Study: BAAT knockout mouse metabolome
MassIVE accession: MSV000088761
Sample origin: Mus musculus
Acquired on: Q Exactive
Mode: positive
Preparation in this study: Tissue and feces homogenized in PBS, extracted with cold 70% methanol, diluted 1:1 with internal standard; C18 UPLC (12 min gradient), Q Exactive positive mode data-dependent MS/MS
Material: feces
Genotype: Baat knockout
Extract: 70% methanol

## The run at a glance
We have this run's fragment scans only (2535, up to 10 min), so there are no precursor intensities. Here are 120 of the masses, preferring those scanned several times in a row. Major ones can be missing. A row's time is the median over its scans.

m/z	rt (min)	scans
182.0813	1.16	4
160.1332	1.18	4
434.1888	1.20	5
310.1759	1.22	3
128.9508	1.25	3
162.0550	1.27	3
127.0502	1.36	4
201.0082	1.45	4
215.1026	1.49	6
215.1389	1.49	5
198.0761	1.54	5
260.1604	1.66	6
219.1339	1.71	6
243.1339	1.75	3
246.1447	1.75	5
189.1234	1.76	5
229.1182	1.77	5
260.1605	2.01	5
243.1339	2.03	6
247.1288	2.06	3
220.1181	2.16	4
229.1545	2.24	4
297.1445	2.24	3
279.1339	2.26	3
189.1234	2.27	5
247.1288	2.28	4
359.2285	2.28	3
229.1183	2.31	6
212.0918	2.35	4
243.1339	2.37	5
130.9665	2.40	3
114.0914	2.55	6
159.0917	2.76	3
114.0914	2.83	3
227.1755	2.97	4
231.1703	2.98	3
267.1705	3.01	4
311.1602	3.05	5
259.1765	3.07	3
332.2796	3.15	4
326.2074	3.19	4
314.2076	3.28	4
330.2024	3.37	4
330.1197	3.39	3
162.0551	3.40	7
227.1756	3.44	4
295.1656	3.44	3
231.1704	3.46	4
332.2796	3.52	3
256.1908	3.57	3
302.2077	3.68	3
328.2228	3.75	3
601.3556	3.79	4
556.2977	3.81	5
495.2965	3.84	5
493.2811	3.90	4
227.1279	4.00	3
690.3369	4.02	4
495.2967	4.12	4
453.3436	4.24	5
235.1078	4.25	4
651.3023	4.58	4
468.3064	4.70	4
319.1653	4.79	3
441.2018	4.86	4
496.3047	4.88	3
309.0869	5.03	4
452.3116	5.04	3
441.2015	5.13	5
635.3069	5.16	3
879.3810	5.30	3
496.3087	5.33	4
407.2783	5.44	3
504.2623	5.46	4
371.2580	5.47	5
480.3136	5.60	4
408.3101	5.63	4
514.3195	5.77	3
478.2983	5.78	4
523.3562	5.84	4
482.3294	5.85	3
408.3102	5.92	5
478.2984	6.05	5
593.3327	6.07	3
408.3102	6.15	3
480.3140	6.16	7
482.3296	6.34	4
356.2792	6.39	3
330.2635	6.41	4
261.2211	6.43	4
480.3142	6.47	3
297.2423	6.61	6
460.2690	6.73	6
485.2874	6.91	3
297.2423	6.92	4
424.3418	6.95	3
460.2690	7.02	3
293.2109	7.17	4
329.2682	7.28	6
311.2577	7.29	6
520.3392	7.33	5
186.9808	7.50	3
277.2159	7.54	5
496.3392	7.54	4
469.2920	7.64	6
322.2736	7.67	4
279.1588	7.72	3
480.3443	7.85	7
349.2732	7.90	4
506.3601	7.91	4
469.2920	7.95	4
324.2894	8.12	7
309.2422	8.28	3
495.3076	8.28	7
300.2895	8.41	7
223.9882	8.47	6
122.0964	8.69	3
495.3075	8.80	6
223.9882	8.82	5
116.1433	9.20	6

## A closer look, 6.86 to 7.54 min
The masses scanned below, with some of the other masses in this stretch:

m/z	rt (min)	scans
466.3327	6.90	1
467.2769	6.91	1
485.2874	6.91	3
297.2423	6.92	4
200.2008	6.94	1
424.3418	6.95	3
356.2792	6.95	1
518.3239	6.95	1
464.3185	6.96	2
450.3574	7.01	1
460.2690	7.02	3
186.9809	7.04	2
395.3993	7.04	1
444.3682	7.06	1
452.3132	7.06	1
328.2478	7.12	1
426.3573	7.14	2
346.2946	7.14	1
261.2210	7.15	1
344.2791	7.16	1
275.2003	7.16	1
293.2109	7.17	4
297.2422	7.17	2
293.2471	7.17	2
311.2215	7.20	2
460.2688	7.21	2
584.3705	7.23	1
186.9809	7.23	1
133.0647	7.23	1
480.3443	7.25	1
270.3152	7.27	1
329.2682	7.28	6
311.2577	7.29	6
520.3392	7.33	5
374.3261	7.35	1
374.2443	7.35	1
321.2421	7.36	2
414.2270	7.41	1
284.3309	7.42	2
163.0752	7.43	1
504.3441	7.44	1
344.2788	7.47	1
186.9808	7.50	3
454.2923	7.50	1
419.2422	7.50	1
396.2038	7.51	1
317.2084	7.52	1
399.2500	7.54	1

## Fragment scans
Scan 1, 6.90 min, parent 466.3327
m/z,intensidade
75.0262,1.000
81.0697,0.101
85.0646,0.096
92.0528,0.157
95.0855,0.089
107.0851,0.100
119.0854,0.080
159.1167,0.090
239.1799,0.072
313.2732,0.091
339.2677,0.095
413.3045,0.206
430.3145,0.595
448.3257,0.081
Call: Likely formula C27H47NO3S ([M+H]+, ion C27H48NO3S+). Likely class: Steroids and steroid derivatives.
Assigned peaks:
  448.3257 C27H46NO2S+ loss of H2O
  430.3145 C27H44NOS+ loss of 2 H2O
  339.2677 C24H35O+
  313.2732 C19H37O3+
  239.1799 C18H23+
  159.1167 C12H15+
  119.0854 C9H11+
  107.0851 C8H11+
  95.0855 C7H11+
  92.0528 C3H10NS+
  85.0646 C5H9O+
  81.0697 C6H9+
  75.0262 C3H7S+
Chance of each structure for C27H47NO3S [M+H]+:
  0.16 CSCCNC(=O)CCC(C)C1CCC2C3CCC4CC(O)CCC4(C)C3CC(O)C12C
  0.11 CSCCNC(=O)CCC(C)C1CCC2C3C(O)CC4CC(O)CCC4(C)C3CCC12C
  0.03 CSCCNC(=O)CCC(C)C1CCC2C3CC(O)C4CC(O)CCC4(C)C3CCC12C (in silico)
  0.70 not listed

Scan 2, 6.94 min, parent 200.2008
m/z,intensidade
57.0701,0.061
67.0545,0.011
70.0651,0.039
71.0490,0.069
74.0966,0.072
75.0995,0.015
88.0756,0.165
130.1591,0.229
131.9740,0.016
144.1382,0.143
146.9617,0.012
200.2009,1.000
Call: Likely formula C12H25NO ([M+H]+, ion C12H26NO+).
Assigned peaks:
  200.2009 C12H26NO+ (precursor)
  144.1382 C8H18NO+ loss of C4H8
  130.1591 C8H20N+ loss of C4H6O
  88.0756 C4H10NO+
  74.0966 C4H12N+
  71.0490 C4H7O+
  70.0651 C4H8N+
  67.0545 C5H7+
  57.0701 C4H9+
Chance of each structure for C12H25NO [M+H]+:
  0.47 N,N-dibutylbutanamide, CCCCN(CCCC)C(=O)CCC
  0.53 not listed

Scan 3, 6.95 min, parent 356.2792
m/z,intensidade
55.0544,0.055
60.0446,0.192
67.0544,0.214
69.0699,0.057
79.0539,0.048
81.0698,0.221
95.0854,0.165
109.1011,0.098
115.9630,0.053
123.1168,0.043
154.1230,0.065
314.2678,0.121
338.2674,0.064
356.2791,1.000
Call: Ion formula C20H38NO4+; adduct and structure open.
Assigned peaks:
  356.2791 C20H38NO4+ (precursor)
  338.2674 C20H36NO3+ loss of H2O
  314.2678 C18H36NO3+ loss of C2H2O
  154.1230 C9H16NO+
  123.1168 C9H15+
  109.1011 C8H13+
  95.0854 C7H11+
  81.0698 C6H9+
  79.0539 C6H7+
  69.0699 C5H9+
  67.0544 C5H7+
  60.0446 C2H6NO+
  55.0544 C4H7+

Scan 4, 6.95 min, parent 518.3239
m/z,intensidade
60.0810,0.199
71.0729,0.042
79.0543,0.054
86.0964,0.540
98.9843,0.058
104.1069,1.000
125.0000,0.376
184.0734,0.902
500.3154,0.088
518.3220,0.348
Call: Fragments are those of a lysophosphatidylcholine. Mass fits LPC 18:3, C26H48NO7P, as [M+H]+.
Assigned peaks:
  518.3220 C26H49NO7P+ (precursor)
  184.0734 C5H15NO4P+
  125.0000 C2H6O4P+
  104.1069 C5H14NO+
  98.9843 H4O4P+
  86.0964 C5H12N+
  79.0543 C6H7+
  60.0810 C3H10N+

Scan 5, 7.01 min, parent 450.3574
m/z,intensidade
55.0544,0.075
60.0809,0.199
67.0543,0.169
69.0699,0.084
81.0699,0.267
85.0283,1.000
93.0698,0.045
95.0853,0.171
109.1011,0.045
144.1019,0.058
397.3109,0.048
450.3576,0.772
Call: Ion formula C27H48NO4+; adduct and structure open. Likely class: Fatty Acyls.
Assigned peaks:
  450.3576 C27H48NO4+ (precursor)
  397.3109 C27H41O2+ loss of 2 H2O + NH3
  144.1019 C7H14NO2+
  109.1011 C8H13+
  95.0853 C7H11+
  93.0698 C7H9+
  85.0283 C4H5O2+
  81.0699 C6H9+
  69.0699 C5H9+
  67.0543 C5H7+
  60.0809 C3H10N+
  55.0544 C4H7+

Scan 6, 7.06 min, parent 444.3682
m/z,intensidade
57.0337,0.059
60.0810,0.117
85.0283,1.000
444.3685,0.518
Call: acylcarnitine; CAR 18:0;O; C25H49NO5; [M+H]+. Only the carbons, unsaturation and extra oxygens of the chain are known.
Assigned peaks:
  444.3685 C25H50NO5+ (precursor)
  85.0283 C4H5O2+
  60.0810 C3H10N+
  57.0337 C3H5O+

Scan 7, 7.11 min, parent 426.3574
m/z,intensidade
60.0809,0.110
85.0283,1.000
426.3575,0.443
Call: Ion formula C25H48NO4+; adduct and structure open. Likely class: Fatty Acyls.
Assigned peaks:
  426.3575 C25H48NO4+ (precursor)
  85.0283 C4H5O2+
  60.0809 C3H10N+

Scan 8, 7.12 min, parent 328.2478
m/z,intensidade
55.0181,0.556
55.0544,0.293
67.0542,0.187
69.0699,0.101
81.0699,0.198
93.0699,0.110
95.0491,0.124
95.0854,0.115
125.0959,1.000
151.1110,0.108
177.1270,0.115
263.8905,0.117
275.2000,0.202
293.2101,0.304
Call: Likely formula C18H30O4 ([M+NH4]+, ion C18H34NO4+).
Assigned peaks:
  293.2101 C18H29O3+ loss of H2O + NH3
  275.2000 C18H27O2+ loss of 2 H2O + NH3
  177.1270 C12H17O+
  151.1110 C10H15O+
  125.0959 C8H13O+
  95.0854 C7H11+
  95.0491 C6H7O+
  93.0699 C7H9+
  81.0699 C6H9+
  69.0699 C5H9+
  67.0542 C5H7+
  55.0544 C4H7+
  55.0181 C3H3O+

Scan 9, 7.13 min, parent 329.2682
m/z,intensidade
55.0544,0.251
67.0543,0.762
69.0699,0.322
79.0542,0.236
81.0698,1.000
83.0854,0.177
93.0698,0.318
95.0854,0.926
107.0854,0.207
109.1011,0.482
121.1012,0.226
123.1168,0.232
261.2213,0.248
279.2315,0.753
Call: Likely formula C19H36O4 ([M+H]+, ion C19H37O4+).
Assigned peaks:
  279.2315 C18H31O2+
  261.2213 C18H29O+
  123.1168 C9H15+
  121.1012 C9H13+
  109.1011 C8H13+
  107.0854 C8H11+
  95.0854 C7H11+
  93.0698 C7H9+
  83.0854 C6H11+
  81.0698 C6H9+
  79.0542 C6H7+
  69.0699 C5H9+
  67.0543 C5H7+
  55.0544 C4H7+

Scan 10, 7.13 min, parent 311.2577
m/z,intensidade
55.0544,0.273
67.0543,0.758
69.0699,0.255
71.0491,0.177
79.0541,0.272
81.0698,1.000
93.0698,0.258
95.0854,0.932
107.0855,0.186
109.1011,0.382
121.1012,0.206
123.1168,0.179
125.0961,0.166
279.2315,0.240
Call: Elutes with scan 9, and together they fit one molecule, C19H36O4, as [M+H]+ there and [M+H-H2O]+ here. So this ion is probably C19H35O3+.
Assigned peaks:
  279.2315 C18H31O2+ loss of CH4O
  125.0961 C8H13O+
  123.1168 C9H15+
  121.1012 C9H13+
  109.1011 C8H13+
  107.0855 C8H11+
  95.0854 C7H11+
  93.0698 C7H9+
  81.0698 C6H9+
  79.0541 C6H7+
  71.0491 C4H7O+
  69.0699 C5H9+
  67.0543 C5H7+
  55.0544 C4H7+

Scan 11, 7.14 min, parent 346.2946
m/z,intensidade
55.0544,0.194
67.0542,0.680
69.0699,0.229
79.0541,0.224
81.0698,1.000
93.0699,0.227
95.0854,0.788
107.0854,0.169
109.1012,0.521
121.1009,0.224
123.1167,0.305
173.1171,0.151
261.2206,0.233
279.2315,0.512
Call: Likely formula C19H36O4 ([M+NH4]+, ion C19H40NO4+).
Assigned peaks:
  279.2315 C18H31O2+
  261.2206 C18H29O+
  173.1171 C9H17O3+
  123.1167 C9H15+
  121.1009 C9H13+
  109.1012 C8H13+
  107.0854 C8H11+
  95.0854 C7H11+
  93.0699 C7H9+
  81.0698 C6H9+
  79.0541 C6H7+
  69.0699 C5H9+
  67.0542 C5H7+
  55.0544 C4H7+

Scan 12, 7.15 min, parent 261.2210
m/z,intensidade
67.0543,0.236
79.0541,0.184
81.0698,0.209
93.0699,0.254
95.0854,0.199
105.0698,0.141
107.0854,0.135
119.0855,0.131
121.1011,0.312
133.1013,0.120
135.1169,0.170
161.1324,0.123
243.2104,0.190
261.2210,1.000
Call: Ion formula C18H29O+; adduct and structure open.
Assigned peaks:
  261.2210 C18H29O+ (precursor)
  243.2104 C18H27+ loss of H2O
  161.1324 C12H17+
  135.1169 C10H15+
  133.1013 C10H13+
  121.1011 C9H13+
  119.0855 C9H11+
  107.0854 C8H11+
  105.0698 C8H9+
  95.0854 C7H11+
  93.0699 C7H9+
  81.0698 C6H9+
  79.0541 C6H7+
  67.0543 C5H7+

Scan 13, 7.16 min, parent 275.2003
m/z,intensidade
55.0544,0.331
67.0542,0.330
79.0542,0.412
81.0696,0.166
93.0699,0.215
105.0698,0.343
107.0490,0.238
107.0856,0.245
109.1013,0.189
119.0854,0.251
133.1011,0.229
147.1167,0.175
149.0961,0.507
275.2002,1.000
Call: Appears at about the same time as scan 8, and the two masses fit one molecule, C18H30O4, as [M+NH4]+ there and [M+H-2H2O]+ here. The ion is then C18H27O2+.
Assigned peaks:
  275.2002 C18H27O2+ (precursor)
  149.0961 C10H13O+
  147.1167 C11H15+
  133.1011 C10H13+
  119.0854 C9H11+
  109.1013 C8H13+
  107.0856 C8H11+
  107.0490 C7H7O+
  105.0698 C8H9+
  93.0699 C7H9+
  81.0696 C6H9+
  79.0542 C6H7+
  67.0542 C5H7+
  55.0544 C4H7+

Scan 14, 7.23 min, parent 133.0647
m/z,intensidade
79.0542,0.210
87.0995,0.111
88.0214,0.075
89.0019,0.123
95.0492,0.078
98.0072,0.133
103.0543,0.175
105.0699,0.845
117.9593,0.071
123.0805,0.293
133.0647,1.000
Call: Ion formula C9H9O+; adduct and structure open. Likely class: Benzene and substituted derivatives.
Assigned peaks:
  133.0647 C9H9O+ (precursor)
  105.0699 C8H9+ loss of CO
  103.0543 C8H7+ loss of CH2O
  95.0492 C6H7O+ loss of C3H2
  79.0542 C6H7+ loss of C3H2O

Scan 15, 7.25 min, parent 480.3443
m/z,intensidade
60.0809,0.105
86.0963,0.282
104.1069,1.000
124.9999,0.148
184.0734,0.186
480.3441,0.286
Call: Ion formula C24H51NO6P+; adduct and structure open. Likely class: Glycerophospholipids.
Assigned peaks:
  480.3441 C24H51NO6P+ (precursor)
  184.0734 C5H15NO4P+
  124.9999 C2H6O4P+
  104.1069 C5H14NO+
  86.0963 C5H12N+
  60.0809 C3H10N+

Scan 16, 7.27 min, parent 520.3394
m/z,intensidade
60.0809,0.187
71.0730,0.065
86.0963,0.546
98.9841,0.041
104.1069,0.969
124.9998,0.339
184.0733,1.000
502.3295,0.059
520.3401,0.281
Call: Fragments are those of a lysophosphatidylcholine. Mass fits LPC 18:2, C26H50NO7P, as [M+H]+. The chain is known only by its carbons and double bonds.
Assigned peaks:
  520.3401 C26H51NO7P+ (precursor)
  502.3295 C26H49NO6P+ loss of H2O
  184.0733 C5H15NO4P+
  124.9998 C2H6O4P+
  104.1069 C5H14NO+
  98.9841 H4O4P+
  86.0963 C5H12N+
  60.0809 C3H10N+

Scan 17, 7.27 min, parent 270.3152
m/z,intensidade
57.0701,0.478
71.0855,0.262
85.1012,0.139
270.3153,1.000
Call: Ion formula C18H40N+; adduct and structure open. Likely class: Organonitrogen compounds.
Assigned peaks:
  270.3153 C18H40N+ (precursor)
  85.1012 C6H13+
  71.0855 C5H11+
  57.0701 C4H9+

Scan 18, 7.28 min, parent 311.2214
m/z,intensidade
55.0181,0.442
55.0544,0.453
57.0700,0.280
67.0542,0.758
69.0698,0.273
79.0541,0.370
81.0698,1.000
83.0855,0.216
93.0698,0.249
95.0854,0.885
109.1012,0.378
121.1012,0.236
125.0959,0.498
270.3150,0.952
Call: Elutes with scan 8, and together they fit one molecule, C18H30O4, as [M+NH4]+ there and [M+H]+ here. That would make the ion C18H31O4+.
Assigned peaks:
  125.0959 C8H13O+
  121.1012 C9H13+
  109.1012 C8H13+
  95.0854 C7H11+
  93.0698 C7H9+
  83.0855 C6H11+
  81.0698 C6H9+
  79.0541 C6H7+
  69.0698 C5H9+
  67.0542 C5H7+
  57.0700 C4H9+
  55.0544 C4H7+
  55.0181 C3H3O+

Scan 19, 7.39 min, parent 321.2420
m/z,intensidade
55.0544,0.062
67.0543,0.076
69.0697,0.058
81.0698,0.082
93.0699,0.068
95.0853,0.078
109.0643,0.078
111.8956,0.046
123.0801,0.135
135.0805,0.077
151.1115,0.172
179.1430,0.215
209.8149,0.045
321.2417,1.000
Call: Ion formula C20H33O3+; adduct and structure open.
Assigned peaks:
  321.2417 C20H33O3+ (precursor)
  179.1430 C12H19O+
  151.1115 C10H15O+
  135.0805 C9H11O+
  123.0801 C8H11O+
  109.0643 C7H9O+
  95.0853 C7H11+
  93.0699 C7H9+
  81.0698 C6H9+
  69.0697 C5H9+
  67.0543 C5H7+
  55.0544 C4H7+

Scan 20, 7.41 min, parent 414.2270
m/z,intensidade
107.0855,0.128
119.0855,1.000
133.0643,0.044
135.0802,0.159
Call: Likely formula C24H28O5 ([M+NH4]+, ion C24H32NO5+).
Assigned peaks:
  135.0802 C9H11O+
  133.0643 C9H9O+
  119.0855 C9H11+
  107.0855 C8H11+

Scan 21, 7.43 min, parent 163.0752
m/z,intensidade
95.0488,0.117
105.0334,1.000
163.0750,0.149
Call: Ion formula C10H11O2+; adduct and structure open.
Assigned peaks:
  163.0750 C10H11O2+ (precursor)
  105.0334 C7H5O+ loss of C3H6O
  95.0488 C6H7O+ loss of C4H4O

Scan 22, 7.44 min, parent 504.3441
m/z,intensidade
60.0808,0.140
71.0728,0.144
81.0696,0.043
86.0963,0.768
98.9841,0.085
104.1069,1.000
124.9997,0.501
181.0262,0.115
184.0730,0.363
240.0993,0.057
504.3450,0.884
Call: Likely formula C26H50NO6P ([M+H]+, ion C26H51NO6P+). Likely class: Glycerophospholipids.
Assigned peaks:
  504.3450 C26H51NO6P+ (precursor)
  240.0993 C8H19NO5P+
  184.0730 C5H15NO4P+
  181.0262 C5H10O5P+
  124.9997 C2H6O4P+
  104.1069 C5H14NO+
  98.9841 H4O4P+
  86.0963 C5H12N+
  81.0696 C6H9+
  60.0808 C3H10N+

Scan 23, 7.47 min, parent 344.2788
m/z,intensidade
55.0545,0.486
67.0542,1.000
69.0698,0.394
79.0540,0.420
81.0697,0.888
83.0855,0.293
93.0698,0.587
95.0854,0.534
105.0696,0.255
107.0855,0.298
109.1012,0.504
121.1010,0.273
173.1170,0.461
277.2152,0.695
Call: Ion formula C19H38NO4+; adduct and structure open. Likely class: Fatty Acyls.
Assigned peaks:
  277.2152 C18H29O2+
  173.1170 C9H17O3+
  121.1010 C9H13+
  109.1012 C8H13+
  107.0855 C8H11+
  105.0696 C8H9+
  95.0854 C7H11+
  93.0698 C7H9+
  83.0855 C6H11+
  81.0697 C6H9+
  79.0540 C6H7+
  69.0698 C5H9+
  67.0542 C5H7+
  55.0545 C4H7+

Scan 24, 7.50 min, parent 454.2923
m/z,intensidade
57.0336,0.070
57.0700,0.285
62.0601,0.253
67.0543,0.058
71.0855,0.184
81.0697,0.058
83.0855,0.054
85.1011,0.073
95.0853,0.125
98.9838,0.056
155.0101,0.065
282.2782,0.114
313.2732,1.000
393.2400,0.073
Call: Lipid: LPE 16:0 (C21H44NO7P, [M+H]+).
Assigned peaks:
  393.2400 C19H38O6P+ loss of C2H7NO
  313.2732 C19H37O3+
  282.2782 C18H36NO+
  155.0101 C3H8O5P+
  98.9838 H4O4P+
  95.0853 C7H11+
  85.1011 C6H13+
  83.0855 C6H11+
  81.0697 C6H9+
  71.0855 C5H11+
  67.0543 C5H7+
  62.0601 C2H8NO+
  57.0700 C4H9+
  57.0336 C3H5O+

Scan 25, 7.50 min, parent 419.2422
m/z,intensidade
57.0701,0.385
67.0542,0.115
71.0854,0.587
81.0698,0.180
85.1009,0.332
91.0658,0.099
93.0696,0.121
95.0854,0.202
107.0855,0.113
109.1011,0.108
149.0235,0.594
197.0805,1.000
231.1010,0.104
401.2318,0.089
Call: Tentative composition C24H35O6+.
Assigned peaks:
  401.2318 C24H33O5+ loss of H2O
  231.1010 C14H15O3+
  197.0805 C10H13O4+
  149.0235 C8H5O3+
  109.1011 C8H13+
  107.0855 C8H11+
  95.0854 C7H11+
  93.0696 C7H9+
  85.1009 C6H13+
  81.0698 C6H9+
  71.0854 C5H11+
  67.0542 C5H7+
  57.0701 C4H9+

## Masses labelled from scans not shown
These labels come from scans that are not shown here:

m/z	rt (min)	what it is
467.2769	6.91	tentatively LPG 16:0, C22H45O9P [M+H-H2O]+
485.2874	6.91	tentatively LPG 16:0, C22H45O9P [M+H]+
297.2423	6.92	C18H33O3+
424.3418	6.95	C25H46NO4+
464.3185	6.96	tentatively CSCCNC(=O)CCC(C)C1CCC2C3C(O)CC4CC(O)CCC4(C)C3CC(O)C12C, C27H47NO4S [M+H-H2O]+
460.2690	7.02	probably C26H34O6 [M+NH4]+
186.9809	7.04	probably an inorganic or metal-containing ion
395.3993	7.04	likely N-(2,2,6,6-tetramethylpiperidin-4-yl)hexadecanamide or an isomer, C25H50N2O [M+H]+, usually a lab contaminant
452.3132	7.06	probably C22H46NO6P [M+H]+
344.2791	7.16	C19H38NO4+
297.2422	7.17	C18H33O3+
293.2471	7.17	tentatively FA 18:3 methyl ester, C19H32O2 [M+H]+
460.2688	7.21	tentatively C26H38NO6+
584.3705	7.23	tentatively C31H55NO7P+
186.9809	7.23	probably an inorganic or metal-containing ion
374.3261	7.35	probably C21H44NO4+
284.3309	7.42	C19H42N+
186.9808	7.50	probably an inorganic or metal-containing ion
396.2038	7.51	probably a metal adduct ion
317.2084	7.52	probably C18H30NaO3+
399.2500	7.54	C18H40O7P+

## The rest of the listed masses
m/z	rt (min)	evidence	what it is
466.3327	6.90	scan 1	probably C27H47NO3S [M+H]+
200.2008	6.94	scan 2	probably C12H25NO [M+H]+
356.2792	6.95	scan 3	C20H38NO4+
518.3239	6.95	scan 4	LPC 18:3, C26H48NO7P [M+H]+
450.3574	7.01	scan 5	C27H48NO4+
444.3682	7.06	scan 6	CAR 18:0;O, C25H49NO5 [M+H]+
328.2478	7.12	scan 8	probably C18H30O4 [M+NH4]+
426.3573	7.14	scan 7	C25H48NO4+
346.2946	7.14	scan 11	probably C19H36O4 [M+NH4]+
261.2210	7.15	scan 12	C18H29O+
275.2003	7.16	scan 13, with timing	probably [M+H-2H2O]+ of the molecule that gives 328.2478 (C18H30O4)
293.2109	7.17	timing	probably [M+H-H2O]+ of the molecule that gives 328.2478 (C18H30O4)
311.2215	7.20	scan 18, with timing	probably [M+H]+ of the molecule that gives 328.2478 (C18H30O4)
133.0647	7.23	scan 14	C9H9O+
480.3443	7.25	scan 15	C24H51NO6P+
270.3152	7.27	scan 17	C18H40N+
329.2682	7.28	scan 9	probably C19H36O4 [M+H]+
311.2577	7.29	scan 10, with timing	probably [M+H-H2O]+ of the molecule that gives 329.2682 (C19H36O4)
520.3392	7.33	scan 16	LPC 18:2, C26H50NO7P [M+H]+
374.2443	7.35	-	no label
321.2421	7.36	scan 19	C20H33O3+
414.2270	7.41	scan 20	probably C24H28O5 [M+NH4]+
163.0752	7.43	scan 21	C10H11O2+
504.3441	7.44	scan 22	probably C26H50NO6P [M+H]+
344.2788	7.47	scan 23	C19H38NO4+
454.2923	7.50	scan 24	LPE 16:0, C21H44NO7P [M+H]+
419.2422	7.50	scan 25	tentatively C24H35O6+

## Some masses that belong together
- At 7.12 min, 4 masses probably come from one molecule, C18H30O4: 328.2478 [M+NH4]+, 311.2215 [M+H]+, 293.2109 [M+H-H2O]+ and 275.2003 [M+H-2H2O]+.
- At 7.28 min, 2 masses probably come from one molecule, C19H36O4: 329.2682 [M+H]+ and 311.2577 [M+H-H2O]+.